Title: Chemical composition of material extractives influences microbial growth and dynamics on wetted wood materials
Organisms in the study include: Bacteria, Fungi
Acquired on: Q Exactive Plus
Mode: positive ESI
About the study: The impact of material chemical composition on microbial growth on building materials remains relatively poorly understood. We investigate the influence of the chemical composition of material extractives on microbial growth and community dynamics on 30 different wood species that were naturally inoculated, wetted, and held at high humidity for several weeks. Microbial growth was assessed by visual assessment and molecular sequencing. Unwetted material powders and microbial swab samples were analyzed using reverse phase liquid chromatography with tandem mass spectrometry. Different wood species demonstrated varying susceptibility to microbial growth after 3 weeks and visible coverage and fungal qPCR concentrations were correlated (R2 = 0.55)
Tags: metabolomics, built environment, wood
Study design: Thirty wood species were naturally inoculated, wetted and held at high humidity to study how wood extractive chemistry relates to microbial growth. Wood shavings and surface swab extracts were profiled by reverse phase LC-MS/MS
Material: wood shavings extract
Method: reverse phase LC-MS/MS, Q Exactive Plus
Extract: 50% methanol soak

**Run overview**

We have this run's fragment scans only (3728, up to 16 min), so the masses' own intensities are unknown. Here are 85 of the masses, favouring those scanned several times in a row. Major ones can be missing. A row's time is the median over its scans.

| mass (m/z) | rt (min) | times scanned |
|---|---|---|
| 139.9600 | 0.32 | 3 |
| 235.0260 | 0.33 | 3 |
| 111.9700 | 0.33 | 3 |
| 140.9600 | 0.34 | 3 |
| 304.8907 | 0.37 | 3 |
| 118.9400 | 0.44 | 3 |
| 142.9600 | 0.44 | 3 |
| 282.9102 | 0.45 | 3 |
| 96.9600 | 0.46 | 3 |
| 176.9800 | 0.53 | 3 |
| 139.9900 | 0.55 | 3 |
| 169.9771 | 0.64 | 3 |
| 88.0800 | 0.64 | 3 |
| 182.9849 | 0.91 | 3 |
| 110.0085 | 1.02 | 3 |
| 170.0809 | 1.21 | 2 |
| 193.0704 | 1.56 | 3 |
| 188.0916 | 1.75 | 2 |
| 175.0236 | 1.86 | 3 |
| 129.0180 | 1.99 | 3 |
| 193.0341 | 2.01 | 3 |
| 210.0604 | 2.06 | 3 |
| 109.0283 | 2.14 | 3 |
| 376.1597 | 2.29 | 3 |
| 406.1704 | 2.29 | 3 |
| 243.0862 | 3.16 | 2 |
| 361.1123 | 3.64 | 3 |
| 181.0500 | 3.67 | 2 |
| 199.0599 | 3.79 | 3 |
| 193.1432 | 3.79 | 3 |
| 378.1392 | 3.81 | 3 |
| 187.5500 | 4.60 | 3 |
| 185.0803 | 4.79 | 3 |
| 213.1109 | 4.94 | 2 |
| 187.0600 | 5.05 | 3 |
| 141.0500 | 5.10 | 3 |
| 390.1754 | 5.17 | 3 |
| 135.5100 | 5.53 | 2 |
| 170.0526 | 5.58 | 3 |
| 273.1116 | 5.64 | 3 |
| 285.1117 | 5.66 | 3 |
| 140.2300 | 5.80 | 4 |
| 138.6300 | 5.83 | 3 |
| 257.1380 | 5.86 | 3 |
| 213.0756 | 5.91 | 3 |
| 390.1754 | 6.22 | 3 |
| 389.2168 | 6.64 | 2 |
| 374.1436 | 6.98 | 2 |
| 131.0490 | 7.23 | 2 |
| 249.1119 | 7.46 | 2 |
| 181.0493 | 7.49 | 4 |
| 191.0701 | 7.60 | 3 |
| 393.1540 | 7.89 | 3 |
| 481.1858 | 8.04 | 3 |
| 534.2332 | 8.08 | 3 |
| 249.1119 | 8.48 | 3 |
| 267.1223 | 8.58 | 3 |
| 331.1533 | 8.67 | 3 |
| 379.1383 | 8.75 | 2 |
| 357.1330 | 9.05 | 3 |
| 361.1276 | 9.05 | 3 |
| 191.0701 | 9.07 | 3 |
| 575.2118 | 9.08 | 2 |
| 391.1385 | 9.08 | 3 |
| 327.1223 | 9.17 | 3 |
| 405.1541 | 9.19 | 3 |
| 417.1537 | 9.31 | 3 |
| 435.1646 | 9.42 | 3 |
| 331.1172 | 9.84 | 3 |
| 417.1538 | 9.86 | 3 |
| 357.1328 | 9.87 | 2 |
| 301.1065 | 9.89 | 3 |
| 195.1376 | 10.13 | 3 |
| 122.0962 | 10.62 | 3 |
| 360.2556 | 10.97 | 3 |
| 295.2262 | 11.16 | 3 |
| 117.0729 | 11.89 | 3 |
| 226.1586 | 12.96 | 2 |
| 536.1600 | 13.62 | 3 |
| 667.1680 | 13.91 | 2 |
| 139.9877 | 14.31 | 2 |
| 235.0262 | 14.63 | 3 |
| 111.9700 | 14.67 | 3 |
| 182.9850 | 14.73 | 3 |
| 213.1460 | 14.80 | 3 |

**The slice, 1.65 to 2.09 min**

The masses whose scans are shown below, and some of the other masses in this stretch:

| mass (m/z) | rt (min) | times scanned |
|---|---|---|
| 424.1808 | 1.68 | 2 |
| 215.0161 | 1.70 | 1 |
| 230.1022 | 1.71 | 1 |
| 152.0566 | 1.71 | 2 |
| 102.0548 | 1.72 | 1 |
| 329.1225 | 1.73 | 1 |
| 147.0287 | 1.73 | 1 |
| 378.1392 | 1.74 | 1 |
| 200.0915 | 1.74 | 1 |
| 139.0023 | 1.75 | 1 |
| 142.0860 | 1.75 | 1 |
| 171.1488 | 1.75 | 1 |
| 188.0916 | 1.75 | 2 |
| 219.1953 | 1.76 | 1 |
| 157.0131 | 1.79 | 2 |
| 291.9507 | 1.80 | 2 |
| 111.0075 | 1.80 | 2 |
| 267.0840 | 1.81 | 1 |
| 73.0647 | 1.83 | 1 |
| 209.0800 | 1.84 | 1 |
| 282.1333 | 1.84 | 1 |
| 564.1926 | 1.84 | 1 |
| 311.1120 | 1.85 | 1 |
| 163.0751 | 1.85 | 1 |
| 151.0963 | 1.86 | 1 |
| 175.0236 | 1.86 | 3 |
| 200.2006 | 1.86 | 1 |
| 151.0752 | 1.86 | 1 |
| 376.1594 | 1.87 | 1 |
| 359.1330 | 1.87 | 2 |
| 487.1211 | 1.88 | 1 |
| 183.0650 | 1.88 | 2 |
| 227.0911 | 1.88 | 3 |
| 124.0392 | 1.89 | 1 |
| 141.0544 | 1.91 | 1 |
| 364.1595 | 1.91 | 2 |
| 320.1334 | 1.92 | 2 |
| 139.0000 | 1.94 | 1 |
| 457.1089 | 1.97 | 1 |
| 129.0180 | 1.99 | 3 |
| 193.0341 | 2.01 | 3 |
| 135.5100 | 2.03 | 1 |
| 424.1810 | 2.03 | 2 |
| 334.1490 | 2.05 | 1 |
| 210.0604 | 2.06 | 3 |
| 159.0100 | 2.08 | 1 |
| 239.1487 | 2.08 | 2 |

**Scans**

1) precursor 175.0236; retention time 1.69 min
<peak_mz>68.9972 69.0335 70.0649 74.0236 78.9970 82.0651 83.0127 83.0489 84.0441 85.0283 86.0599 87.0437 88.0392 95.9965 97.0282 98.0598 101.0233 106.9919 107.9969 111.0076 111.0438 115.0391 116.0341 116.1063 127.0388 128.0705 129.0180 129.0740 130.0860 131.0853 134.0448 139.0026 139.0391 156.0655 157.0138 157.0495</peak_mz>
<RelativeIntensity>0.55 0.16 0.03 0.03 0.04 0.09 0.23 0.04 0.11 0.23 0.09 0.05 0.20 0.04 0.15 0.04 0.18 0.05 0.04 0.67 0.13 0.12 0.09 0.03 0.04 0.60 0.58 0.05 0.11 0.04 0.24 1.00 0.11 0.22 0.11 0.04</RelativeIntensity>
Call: Ion formula C6H7O6+; adduct and structure open. (p = 0.99).
Peaks: m/z 157.0138 C6H5O5+ (H2O lost) | m/z 129.0180 C5H5O4+ (CH2O2 lost) | m/z 111.0076 C5H3O3+ (CH2O2 + H2O lost) | m/z 101.0233 C4H5O3+ (C2H2O3 lost) | m/z 97.0282 C5H5O2+ (CH2O4 lost) | m/z 87.0437 C4H7O2+ (C2O4 lost) | m/z 85.0283 C4H5O2+ (C2H2O4 lost) | m/z 83.0127 C4H3O2+ (C2H4O4 lost) | m/z 69.0335 C4H5O+ (C2H2O5 lost) | m/z 68.9972 C3HO2+ (C3H6O4 lost)

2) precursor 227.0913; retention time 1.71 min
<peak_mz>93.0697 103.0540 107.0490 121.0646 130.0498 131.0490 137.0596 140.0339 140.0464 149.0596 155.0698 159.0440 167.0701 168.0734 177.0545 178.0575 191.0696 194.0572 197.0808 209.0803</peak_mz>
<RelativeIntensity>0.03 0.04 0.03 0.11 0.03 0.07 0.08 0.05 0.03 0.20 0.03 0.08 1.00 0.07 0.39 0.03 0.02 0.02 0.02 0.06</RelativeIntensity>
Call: Ion C11H15O5+, likely [M+H]+ of C11H14O5; structure open. (p = 0.97).
Peaks: m/z 209.0803 C11H13O4+ (H2O lost) | m/z 177.0545 C10H9O3+ | m/z 167.0701 C9H11O3+ (C2H4O2 lost) | m/z 159.0440 C10H7O2+ | m/z 149.0596 C9H9O2+ (C2H6O3 lost) | m/z 137.0596 C8H9O2+ (C3H6O3 lost) | m/z 131.0490 C9H7O+ | m/z 121.0646 C8H9O+ (C3H6O4 lost) | m/z 103.0540 C8H7+ (C3H8O5 lost)

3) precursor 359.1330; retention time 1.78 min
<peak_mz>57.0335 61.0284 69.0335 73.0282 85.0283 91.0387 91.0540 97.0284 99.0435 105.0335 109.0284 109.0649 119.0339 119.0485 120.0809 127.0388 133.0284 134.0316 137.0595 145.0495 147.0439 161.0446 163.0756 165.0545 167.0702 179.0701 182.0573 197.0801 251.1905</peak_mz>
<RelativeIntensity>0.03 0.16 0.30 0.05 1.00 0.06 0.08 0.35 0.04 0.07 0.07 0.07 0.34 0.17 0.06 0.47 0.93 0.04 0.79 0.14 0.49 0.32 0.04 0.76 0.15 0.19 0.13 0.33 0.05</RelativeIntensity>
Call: C16H23O9+ fits the precursor's mass; [M+H]+ of C16H22O9. Structure not assigned.
Peaks: m/z 197.0801 C10H13O4+ (C6H10O5 lost) | m/z 182.0573 C9H10O4+• | m/z 179.0701 C10H11O3+ (C6H12O6 lost) | m/z 167.0702 C9H11O3+ (C7H12O6 lost) | m/z 165.0545 C9H9O3+ (C7H14O6 lost) | m/z 163.0756 C10H11O2+ (C6H12O7 lost) | m/z 161.0446 C6H9O5+ (C10H14O4 lost) | m/z 147.0439 C9H7O2+ | m/z 145.0495 C6H9O4+ | m/z 137.0595 C8H9O2+ | m/z 133.0284 C8H5O2+ | m/z 127.0388 C6H7O3+ | m/z 119.0485 C8H7O+ | m/z 119.0339 C4H7O4+ | m/z 109.0649 C7H9O+ | m/z 109.0284 C6H5O2+ | m/z 105.0335 C7H5O+ | m/z 99.0435 C5H7O2+ | m/z 97.0284 C5H5O2+ | m/z 91.0540 C7H7+ | m/z 91.0387 C3H7O3+ | m/z 85.0283 C4H5O2+ | m/z 73.0282 C3H5O2+ | m/z 69.0335 C4H5O+ | m/z 61.0284 C2H5O2+

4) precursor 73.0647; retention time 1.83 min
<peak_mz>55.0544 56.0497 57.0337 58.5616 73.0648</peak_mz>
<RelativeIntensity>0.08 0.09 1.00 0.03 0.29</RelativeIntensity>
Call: Ion C4H9O+, likely [M+H]+ of C4H8O; structure open. (p = 0.94).
Structure candidates for C4H8O [M+H]+, most likely first: Butanone, CCC(C)=O 0.15 | 2-methylpropanal, CC(C)C=O 0.12 | Tetrahydrofuran, C1CCOC1 0.10 | Butanal, CCCC=O 0.05 | 1,2-Epoxybutane, CCC1CO1 0.04 | other 0.54
Peaks: m/z 73.0648 precursor | m/z 57.0337 C3H5O+ (CH4 lost) | m/z 55.0544 C4H7+ (H2O lost)

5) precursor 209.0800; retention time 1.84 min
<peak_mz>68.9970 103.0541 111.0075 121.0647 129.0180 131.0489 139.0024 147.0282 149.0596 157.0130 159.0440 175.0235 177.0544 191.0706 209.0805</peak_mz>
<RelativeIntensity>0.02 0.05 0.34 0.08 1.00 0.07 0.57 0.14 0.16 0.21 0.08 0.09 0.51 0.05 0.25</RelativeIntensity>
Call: Ion formula C11H13O4+; adduct and structure open. (p = 1.00).
Peaks: m/z 209.0805 precursor | m/z 191.0706 C11H11O3+ (H2O lost) | m/z 177.0544 C10H9O3+ (CH4O lost) | m/z 159.0440 C10H7O2+ | m/z 149.0596 C9H9O2+ (C2H4O2 lost) | m/z 131.0489 C9H7O+ (C2H6O3 lost) | m/z 129.0180 C5H5O4+ (C6H8 lost) | m/z 121.0647 C8H9O+ (C3H4O3 lost) | m/z 111.0075 C5H3O3+ (C6H10O lost) | m/z 103.0541 C8H7+ (C3H6O4 lost)

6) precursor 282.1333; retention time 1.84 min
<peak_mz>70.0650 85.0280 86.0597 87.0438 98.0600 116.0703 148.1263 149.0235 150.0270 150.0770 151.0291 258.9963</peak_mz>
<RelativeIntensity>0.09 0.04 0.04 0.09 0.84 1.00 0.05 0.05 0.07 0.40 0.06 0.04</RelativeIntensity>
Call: Ion C14H20NO5+, likely [M+H]+ of C14H19NO5; structure open. (p = 0.97). Class: Carboxylic acids and derivatives.
Peaks: m/z 149.0235 C8H5O3+ (C6H15NO2 lost) | m/z 116.0703 C5H10NO2+ (C9H10O3 lost) | m/z 98.0600 C5H8NO+ (C9H12O4 lost) | m/z 87.0438 C4H7O2+ (C10H13NO3 lost) | m/z 86.0597 C4H8NO+ (C10H12O4 lost) | m/z 70.0650 C4H8N+

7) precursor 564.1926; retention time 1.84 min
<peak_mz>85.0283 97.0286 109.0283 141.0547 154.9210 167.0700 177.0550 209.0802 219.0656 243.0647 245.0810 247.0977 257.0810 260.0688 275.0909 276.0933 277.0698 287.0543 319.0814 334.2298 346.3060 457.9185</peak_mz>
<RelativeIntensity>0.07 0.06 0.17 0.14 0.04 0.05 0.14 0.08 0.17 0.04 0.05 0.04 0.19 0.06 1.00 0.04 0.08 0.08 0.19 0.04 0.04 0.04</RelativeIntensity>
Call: Best ion formula, uncertain: C23H34NO15+. (p = 0.64).
Peaks: m/z 287.0543 C15H11O6+ | m/z 277.0698 C14H13O6+ | m/z 275.0909 C15H15O5+ | m/z 260.0688 C17H10NO2+ | m/z 257.0810 C15H13O4+ | m/z 245.0810 C14H13O4+ | m/z 219.0656 C12H11O4+ | m/z 209.0802 C11H13O4+ | m/z 177.0550 C10H9O3+ | m/z 167.0700 C9H11O3+ | m/z 141.0547 C7H9O3+ | m/z 109.0283 C6H5O2+ | m/z 97.0286 C5H5O2+ | m/z 85.0283 C4H5O2+

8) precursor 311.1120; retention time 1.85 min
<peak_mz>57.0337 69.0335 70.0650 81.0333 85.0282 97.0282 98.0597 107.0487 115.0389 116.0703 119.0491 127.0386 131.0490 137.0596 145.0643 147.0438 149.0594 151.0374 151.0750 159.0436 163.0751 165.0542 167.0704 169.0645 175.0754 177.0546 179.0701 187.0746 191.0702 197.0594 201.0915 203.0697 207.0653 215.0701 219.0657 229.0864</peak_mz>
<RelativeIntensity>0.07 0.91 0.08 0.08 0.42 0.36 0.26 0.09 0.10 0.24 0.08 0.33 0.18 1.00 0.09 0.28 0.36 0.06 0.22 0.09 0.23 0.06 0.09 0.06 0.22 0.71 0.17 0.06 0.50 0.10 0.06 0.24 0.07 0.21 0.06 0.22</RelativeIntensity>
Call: Ion formula C15H19O7+; adduct and structure open. (p = 0.98).
Peaks: m/z 229.0864 C14H13O3+ | m/z 219.0657 C12H11O4+ (C3H8O3 lost) | m/z 215.0701 C13H11O3+ | m/z 207.0653 C11H11O4+ (C4H8O3 lost) | m/z 203.0697 C12H11O3+ (C3H8O4 lost) | m/z 201.0915 C13H13O2+ (C2H6O5 lost) | m/z 197.0594 C13H9O2+ | m/z 191.0702 C11H11O3+ (C4H8O4 lost) | m/z 187.0746 C12H11O2+ (C3H8O5 lost) | m/z 179.0701 C10H11O3+ (C5H8O4 lost) | m/z 177.0546 C10H9O3+ (C5H10O4 lost) | m/z 175.0754 C11H11O2+ (C4H8O5 lost) | m/z 169.0645 C12H9O+ | m/z 167.0704 C9H11O3+ (C6H8O4 lost) | m/z 165.0542 C9H9O3+ (C6H10O4 lost) | m/z 163.0751 C10H11O2+ (C5H8O5 lost) | m/z 159.0436 C10H7O2+ (C5H12O5 lost) | m/z 151.0750 C9H11O2+ (C6H8O5 lost) | m/z 149.0594 C9H9O2+ (C6H10O5 lost) | m/z 147.0438 C9H7O2+ (C6H12O5 lost) | m/z 145.0643 C10H9O+ (C5H10O6 lost) | m/z 137.0596 C8H9O2+ (C7H10O5 lost) | m/z 131.0490 C9H7O+ (C6H12O6 lost) | m/z 127.0386 C6H7O3+ (C9H12O4 lost) | m/z 119.0491 C8H7O+ (C7H12O6 lost) | m/z 115.0389 C5H7O3+ (C10H12O4 lost) | m/z 107.0487 C7H7O+ | m/z 97.0282 C5H5O2+ | m/z 85.0282 C4H5O2+ | m/z 81.0333 C5H5O+ | m/z 69.0335 C4H5O+ | m/z 57.0337 C3H5O+

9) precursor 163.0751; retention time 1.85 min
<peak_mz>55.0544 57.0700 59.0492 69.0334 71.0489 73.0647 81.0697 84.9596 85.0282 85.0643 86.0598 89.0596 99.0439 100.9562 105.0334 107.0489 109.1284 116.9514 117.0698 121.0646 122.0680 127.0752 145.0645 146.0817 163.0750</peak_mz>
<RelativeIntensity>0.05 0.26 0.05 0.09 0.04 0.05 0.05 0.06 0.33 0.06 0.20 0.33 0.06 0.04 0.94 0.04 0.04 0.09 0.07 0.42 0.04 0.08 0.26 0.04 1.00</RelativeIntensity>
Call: Ion formula C10H11O2+; adduct and structure open. (p = 1.00). Class: Organooxygen compounds. Possibly formed in the source.
Peaks: m/z 163.0750 precursor | m/z 145.0645 C10H9O+ (H2O lost) | m/z 121.0646 C8H9O+ (C2H2O lost) | m/z 117.0698 C9H9+ (CH2O2 lost) | m/z 107.0489 C7H7O+ (C3H4O lost) | m/z 105.0334 C7H5O+ (C3H6O lost) | m/z 99.0439 C5H7O2+ (C5H4 lost) | m/z 85.0282 C4H5O2+ (C6H6 lost) | m/z 81.0697 C6H9+ (C4H2O2 lost) | m/z 71.0489 C4H7O+ (C6H4O lost) | m/z 69.0334 C4H5O+ (C6H6O lost) | m/z 59.0492 C3H7O+ (C7H4O lost) | m/z 55.0544 C4H7+ (C6H4O2 lost)

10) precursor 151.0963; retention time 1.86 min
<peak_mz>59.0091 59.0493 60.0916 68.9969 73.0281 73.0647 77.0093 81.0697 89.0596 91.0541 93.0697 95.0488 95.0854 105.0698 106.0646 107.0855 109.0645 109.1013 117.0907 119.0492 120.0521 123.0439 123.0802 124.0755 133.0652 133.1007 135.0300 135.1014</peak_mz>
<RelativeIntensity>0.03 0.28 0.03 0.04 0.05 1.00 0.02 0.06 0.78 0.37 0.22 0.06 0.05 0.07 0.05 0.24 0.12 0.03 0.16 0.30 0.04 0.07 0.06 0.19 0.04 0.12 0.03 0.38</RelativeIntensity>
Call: Ion C6H15O4+, likely [M+H]+ of C6H14O4; structure open.

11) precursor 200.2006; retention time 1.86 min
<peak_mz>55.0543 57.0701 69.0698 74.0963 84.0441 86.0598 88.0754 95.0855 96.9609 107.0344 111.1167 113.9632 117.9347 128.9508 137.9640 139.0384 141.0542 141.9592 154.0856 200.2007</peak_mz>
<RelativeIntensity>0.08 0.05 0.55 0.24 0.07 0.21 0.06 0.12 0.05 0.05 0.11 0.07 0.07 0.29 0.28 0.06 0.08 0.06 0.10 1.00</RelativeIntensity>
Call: Ion C12H26NO+, likely [M+H]+ of C12H25NO; structure open. (p = 0.79).
Peaks: m/z 200.2007 precursor | m/z 111.1167 C8H15+ (C4H11NO lost) | m/z 95.0855 C7H11+ | m/z 88.0754 C4H10NO+ (C8H16 lost) | m/z 86.0598 C4H8NO+ (C8H18 lost) | m/z 74.0963 C4H12N+ (C8H14O lost) | m/z 69.0698 C5H9+ (C7H17NO lost) | m/z 57.0701 C4H9+ (C8H17NO lost) | m/z 55.0543 C4H7+ (C8H19NO lost)

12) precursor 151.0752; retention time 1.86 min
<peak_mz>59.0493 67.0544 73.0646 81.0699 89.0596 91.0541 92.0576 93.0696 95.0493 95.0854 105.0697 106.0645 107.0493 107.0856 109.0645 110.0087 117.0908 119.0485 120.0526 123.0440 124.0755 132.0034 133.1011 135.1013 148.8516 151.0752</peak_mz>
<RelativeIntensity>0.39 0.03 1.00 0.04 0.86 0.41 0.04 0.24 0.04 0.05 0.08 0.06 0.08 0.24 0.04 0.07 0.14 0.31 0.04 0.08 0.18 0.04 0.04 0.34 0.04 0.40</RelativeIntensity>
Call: Ion formula C9H11O2+; adduct and structure open.

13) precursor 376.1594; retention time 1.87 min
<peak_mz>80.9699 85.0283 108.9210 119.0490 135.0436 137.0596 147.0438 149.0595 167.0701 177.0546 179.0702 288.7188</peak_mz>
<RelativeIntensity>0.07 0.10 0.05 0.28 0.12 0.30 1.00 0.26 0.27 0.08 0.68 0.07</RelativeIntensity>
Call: Ion C16H26NO9+, likely [M+NH4]+ of C16H22O9; structure open. (p = 0.98).
Structure candidates for C16H22O9 [M+NH4]+, most likely first: COc1cc(C2OC3OC(CO)C(O)C(O)C3OC2CO)ccc1O 0.04 | COc1cc(C2OC2CO)ccc1OC1OC(CO)C(O)C(O)C1O (in silico) 0.04 | COc1cc(C2OC3C(OC2CO)OC(CO)C(O)C3O)ccc1O 0.03 | other 0.89
Peaks: m/z 179.0702 C10H11O3+ (C6H15NO6 lost) | m/z 177.0546 C10H9O3+ | m/z 167.0701 C9H11O3+ | m/z 149.0595 C9H9O2+ | m/z 147.0438 C9H7O2+ | m/z 137.0596 C8H9O2+ | m/z 135.0436 C8H7O2+ | m/z 119.0490 C8H7O+ | m/z 85.0283 C4H5O2+

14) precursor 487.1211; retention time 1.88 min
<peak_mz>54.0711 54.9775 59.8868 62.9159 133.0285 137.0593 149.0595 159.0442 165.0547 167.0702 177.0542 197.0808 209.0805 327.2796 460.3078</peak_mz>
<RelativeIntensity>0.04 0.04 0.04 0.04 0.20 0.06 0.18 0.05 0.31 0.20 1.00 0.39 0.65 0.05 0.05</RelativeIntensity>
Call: Formula candidates: C17H28O14P+, score 0.42; C22H24NaO11+, score 0.26; C24H23O11+, score 0.24. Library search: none.

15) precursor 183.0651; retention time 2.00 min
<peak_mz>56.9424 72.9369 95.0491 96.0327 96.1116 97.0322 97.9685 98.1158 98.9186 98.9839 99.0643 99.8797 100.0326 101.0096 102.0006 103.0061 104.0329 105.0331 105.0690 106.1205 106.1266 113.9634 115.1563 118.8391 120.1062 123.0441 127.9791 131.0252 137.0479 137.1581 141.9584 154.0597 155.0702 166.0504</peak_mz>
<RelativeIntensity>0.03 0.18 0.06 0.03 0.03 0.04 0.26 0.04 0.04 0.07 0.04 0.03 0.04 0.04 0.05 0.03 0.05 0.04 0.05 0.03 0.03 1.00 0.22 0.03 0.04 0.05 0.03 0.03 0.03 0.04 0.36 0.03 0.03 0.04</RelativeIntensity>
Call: Ion formula C9H11O4+; adduct and structure open. A better scan would help confirm this. Some main peaks are unassigned, so the spectrum may be mixed.

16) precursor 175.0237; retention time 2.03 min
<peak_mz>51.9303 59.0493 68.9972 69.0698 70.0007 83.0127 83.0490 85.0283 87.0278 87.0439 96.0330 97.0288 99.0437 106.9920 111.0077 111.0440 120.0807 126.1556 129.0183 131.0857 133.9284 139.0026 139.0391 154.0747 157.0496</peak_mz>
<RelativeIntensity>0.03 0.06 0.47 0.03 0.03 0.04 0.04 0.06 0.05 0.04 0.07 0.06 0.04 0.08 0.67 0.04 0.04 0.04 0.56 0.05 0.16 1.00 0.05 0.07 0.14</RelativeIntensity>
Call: Ion formula C6H7O6+; adduct and structure open. (p = 1.00). Class: Carboxylic acids and derivatives.
Peaks: m/z 129.0183 C5H5O4+ (CH2O2 lost) | m/z 111.0077 C5H3O3+ (CH2O2 + H2O lost) | m/z 97.0288 C5H5O2+ (CH2O4 lost) | m/z 85.0283 C4H5O2+ (C2H2O4 lost) | m/z 83.0127 C4H3O2+ (C2H4O4 lost) | m/z 68.9972 C3HO2+ (C3H6O4 lost) | m/z 59.0493 C3H7O+ (C3O5 lost)

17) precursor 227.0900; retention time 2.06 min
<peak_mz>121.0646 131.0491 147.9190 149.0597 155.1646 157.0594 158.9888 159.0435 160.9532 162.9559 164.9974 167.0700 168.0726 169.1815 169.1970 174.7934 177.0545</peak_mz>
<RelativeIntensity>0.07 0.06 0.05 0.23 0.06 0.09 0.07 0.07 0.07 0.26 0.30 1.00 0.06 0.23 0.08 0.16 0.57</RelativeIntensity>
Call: Ion C11H15O5+, likely [M+H]+ of C11H14O5; structure open. A better scan would help confirm this. (p = 0.88).
Peaks: m/z 177.0545 C10H9O3+ | m/z 167.0700 C9H11O3+ (C2H4O2 lost) | m/z 159.0435 C10H7O2+ | m/z 149.0597 C9H9O2+ (C2H6O3 lost) | m/z 131.0491 C9H7O+ | m/z 121.0646 C8H9O+ (C3H6O4 lost)

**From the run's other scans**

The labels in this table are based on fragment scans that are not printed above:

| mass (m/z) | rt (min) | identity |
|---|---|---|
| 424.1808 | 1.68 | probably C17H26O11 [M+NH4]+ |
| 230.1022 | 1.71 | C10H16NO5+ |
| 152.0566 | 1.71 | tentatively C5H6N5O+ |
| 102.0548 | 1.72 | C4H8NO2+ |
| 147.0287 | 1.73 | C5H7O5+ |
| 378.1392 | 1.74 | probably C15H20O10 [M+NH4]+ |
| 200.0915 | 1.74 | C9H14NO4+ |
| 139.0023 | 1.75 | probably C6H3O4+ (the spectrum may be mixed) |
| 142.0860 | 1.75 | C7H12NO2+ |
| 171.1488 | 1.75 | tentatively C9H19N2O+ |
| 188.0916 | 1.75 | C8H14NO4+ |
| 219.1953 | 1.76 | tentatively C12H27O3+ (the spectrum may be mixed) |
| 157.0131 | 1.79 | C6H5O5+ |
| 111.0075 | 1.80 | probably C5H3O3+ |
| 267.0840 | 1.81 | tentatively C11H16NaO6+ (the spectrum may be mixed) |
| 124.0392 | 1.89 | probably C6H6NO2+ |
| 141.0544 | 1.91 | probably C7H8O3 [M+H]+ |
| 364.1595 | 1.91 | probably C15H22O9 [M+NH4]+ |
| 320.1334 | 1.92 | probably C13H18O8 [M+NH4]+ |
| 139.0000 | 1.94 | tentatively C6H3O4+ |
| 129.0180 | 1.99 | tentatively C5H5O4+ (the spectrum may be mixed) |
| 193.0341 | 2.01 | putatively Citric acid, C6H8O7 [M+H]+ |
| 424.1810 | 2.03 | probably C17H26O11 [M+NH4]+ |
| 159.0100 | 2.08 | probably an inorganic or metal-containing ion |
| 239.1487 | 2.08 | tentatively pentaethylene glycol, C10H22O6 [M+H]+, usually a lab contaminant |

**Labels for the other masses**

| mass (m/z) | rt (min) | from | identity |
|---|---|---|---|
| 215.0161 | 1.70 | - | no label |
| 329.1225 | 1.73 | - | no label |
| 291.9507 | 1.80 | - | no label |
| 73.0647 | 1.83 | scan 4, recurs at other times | probably C4H8O [M+H]+ (perhaps background, or a peak's tail) |
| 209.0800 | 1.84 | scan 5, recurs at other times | C11H13O4+ (perhaps background, or a peak's tail) |
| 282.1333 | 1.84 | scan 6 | probably C14H19NO5 [M+H]+ |
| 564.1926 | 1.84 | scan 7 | tentatively C23H34NO15+ |
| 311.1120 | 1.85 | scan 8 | C15H19O7+ |
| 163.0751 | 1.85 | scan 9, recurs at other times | C10H11O2+ (perhaps background, or a peak's tail) |
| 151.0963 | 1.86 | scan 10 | probably C6H14O4 [M+H]+ |
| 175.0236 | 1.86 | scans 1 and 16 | C6H7O6+ |
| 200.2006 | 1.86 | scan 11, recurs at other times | probably C12H25NO [M+H]+ (perhaps background, or a peak's tail) |
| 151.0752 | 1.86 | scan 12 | probably C9H11O2+ |
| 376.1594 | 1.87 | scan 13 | probably C16H22O9 [M+NH4]+ |
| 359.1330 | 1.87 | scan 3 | probably C16H22O9 [M+H]+ |
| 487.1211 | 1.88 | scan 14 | no label |
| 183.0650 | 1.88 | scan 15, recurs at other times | probably C9H11O4+ (the spectrum may be mixed) (perhaps background, or a peak's tail) |
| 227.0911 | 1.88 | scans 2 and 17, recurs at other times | probably C11H14O5 [M+H]+ (perhaps background, or a peak's tail) |
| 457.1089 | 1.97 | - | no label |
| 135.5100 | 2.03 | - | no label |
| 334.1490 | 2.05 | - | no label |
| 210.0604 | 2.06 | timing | probably [M+NH4]+ of the molecule that gives 193.0341 (putatively Citric acid) |

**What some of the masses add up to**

- At 2.01 min, 2 masses probably come from one molecule, putatively Citric acid (C6H8O7): 193.0341 [M+H]+ and 210.0604 [M+NH4]+.